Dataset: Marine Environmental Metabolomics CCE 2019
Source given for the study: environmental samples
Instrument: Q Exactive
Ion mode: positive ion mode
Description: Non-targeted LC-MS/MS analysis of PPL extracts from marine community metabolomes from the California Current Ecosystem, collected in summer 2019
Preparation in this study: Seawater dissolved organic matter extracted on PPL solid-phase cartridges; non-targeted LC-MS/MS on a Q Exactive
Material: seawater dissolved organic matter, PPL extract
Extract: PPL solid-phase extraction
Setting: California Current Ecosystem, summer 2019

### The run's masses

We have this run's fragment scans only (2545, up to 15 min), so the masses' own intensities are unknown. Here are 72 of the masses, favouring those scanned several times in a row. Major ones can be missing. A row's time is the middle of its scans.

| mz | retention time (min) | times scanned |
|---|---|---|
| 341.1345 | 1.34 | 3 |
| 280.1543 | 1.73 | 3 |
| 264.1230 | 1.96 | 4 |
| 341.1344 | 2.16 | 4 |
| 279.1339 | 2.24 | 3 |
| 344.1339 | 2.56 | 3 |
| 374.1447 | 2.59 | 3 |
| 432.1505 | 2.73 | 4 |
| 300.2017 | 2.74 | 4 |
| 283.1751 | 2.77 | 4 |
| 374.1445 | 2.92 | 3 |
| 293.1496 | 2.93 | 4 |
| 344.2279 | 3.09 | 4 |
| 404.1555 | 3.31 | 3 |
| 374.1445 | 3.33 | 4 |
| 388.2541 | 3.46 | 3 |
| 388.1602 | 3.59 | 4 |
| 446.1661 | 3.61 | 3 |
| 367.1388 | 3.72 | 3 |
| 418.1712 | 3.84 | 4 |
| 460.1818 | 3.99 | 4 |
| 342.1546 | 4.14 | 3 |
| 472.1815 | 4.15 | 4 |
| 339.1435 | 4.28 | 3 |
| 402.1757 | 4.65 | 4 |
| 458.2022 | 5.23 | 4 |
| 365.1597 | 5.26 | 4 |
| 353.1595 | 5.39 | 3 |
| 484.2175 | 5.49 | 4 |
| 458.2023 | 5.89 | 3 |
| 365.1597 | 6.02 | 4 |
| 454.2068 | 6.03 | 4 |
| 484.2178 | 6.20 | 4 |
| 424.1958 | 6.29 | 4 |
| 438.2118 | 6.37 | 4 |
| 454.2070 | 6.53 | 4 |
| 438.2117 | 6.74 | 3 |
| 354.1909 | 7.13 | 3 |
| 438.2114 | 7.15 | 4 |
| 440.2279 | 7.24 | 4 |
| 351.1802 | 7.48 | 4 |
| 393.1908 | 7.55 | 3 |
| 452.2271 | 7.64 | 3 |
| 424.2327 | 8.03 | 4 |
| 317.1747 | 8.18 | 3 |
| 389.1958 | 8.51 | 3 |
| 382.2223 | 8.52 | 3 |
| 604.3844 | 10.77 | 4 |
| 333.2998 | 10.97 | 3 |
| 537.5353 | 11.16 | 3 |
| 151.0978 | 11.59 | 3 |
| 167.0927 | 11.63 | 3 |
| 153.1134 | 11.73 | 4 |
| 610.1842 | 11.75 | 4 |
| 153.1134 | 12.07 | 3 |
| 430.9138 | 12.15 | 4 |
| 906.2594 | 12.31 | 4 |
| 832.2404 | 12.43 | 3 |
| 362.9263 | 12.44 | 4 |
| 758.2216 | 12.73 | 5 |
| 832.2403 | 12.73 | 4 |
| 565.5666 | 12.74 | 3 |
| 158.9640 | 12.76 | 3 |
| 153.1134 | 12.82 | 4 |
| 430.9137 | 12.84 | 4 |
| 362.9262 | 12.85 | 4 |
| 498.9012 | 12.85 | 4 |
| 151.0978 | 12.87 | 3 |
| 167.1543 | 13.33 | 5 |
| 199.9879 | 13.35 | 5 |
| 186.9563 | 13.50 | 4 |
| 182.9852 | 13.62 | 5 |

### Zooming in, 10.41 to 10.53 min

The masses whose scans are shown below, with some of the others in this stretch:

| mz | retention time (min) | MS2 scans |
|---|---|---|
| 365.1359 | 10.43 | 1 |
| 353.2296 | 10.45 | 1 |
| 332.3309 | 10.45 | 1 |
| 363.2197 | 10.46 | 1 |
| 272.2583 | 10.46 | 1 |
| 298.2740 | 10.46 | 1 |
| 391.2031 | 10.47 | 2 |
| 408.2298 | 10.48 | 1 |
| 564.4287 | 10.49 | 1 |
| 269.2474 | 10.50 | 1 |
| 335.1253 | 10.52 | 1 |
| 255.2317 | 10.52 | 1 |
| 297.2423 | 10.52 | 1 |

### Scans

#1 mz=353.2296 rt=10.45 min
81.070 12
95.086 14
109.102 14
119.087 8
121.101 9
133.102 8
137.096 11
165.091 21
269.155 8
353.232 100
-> Ion formula C18H34NaO5+; adduct and structure open. Another ion of the same compound would help confirm this.
Fragment ions: 353.232 precursor | 165.091 C10H13O2+ | 137.096 C9H13O+ | 133.102 C10H13+ | 121.101 C9H13+ | 119.087 C9H11+ | 109.102 C8H13+ | 95.086 C7H11+ | 81.070 C6H9+

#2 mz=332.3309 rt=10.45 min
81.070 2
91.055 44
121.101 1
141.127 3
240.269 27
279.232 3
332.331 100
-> [M]+ of C23H42N: Benzyl-dimethyl-tetradecylammonium, CCCCCCCCCCCCCC[N+](C)(C)Cc1ccccc1, or an isomer much like it. Likely class: Benzene and substituted derivatives.
Fragment ions: 332.331 precursor | 240.269 C16H34N+ | 91.055 C7H7+ | 81.070 C6H9+

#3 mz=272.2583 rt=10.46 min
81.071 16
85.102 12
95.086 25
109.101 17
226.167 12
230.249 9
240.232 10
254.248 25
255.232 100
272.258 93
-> C16H33NO2, [M+H]+: Myristoyl Ethanolamide or an isomer (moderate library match). C(CC)CCCCCCCCCCC(=O)NCCO Chain, branch and double-bond positions are not determined. Compound class: Organic nitrogen compounds / Organonitrogen compounds.
Fragment ions: 272.258 precursor | 255.232 C16H31O2+ | 254.248 C16H32NO+ | 109.101 C8H13+ | 95.086 C7H11+ | 85.102 C6H13+ | 81.071 C6H9+

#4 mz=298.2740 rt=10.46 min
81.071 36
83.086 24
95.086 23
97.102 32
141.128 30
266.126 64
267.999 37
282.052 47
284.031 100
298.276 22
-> Ion formula probably C18H36NO2+.
Fragment ions: 298.276 precursor | 141.128 C9H17O+ | 97.102 C7H13+ | 95.086 C7H11+ | 83.086 C6H11+ | 81.071 C6H9+

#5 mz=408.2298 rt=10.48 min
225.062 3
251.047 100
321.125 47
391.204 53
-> C22H35NO4P+; most likely C22H31O4P as [M+NH4]+. No structure assigned. Likely class: Organic phosphoric acids and derivatives.
Fragment ions: 391.204 C22H32O4P+ | 321.125 C17H22O4P+ | 251.047 C12H12O4P+

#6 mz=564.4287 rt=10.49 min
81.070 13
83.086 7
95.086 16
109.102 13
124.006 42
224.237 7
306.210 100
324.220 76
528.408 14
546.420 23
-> C30H62NO6S+; most likely C30H61NO6S as [M+H]+. No structure assigned. Likely class: Fatty Acyls.
Ranked candidates for C30H61NO6S [M+H]+: 0.13 CCCCCCCCCCCCCC(O)C(=O)NC(CS(=O)(=O)O)C(O)CCCCCCCCCCCC | 0.87 other
Fragment ions: 546.420 C30H60NO5S+ | 306.210 C15H32NO3S+ | 124.006 C2H6NO3S+ | 109.102 C8H13+ | 95.086 C7H11+ | 83.086 C6H11+ | 81.070 C6H9+

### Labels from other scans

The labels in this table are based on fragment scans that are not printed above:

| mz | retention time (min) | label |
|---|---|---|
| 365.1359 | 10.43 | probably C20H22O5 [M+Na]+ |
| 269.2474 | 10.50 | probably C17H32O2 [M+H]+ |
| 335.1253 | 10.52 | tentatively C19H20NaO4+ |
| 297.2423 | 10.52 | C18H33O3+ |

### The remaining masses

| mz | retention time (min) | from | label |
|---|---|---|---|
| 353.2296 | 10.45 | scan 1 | probably C18H34NaO5+ |
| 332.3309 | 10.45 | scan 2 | Benzyl-dimethyl-tetradecylammonium or an isomer, C23H42N [M]+, usually a lab contaminant |
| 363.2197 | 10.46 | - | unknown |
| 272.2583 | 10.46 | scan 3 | tentatively Myristoyl Ethanolamide or an isomer, C16H33NO2 [M+H]+ |
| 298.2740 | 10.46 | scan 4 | tentatively C18H36NO2+ |
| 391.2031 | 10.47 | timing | probably [M+H]+ of the molecule that gives 408.2298 (C22H31O4P) |
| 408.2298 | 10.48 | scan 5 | probably C22H31O4P [M+NH4]+ |
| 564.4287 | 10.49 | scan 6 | probably C30H61NO6S [M+H]+ |
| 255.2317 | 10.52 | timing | probably [M+H-NH3]+ of the molecule that gives 272.2583 (tentatively Myristoyl Ethanolamide or an isomer) |

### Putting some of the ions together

- At 10.46 min, 2 masses probably come from one molecule, tentatively Myristoyl Ethanolamide or an isomer (C16H33NO2): 272.2583 [M+H]+ and 255.2317 [M+H-NH3]+.
- At 10.48 min, 2 masses probably come from one molecule, C22H31O4P: 408.2298 [M+NH4]+ and 391.2031 [M+H]+.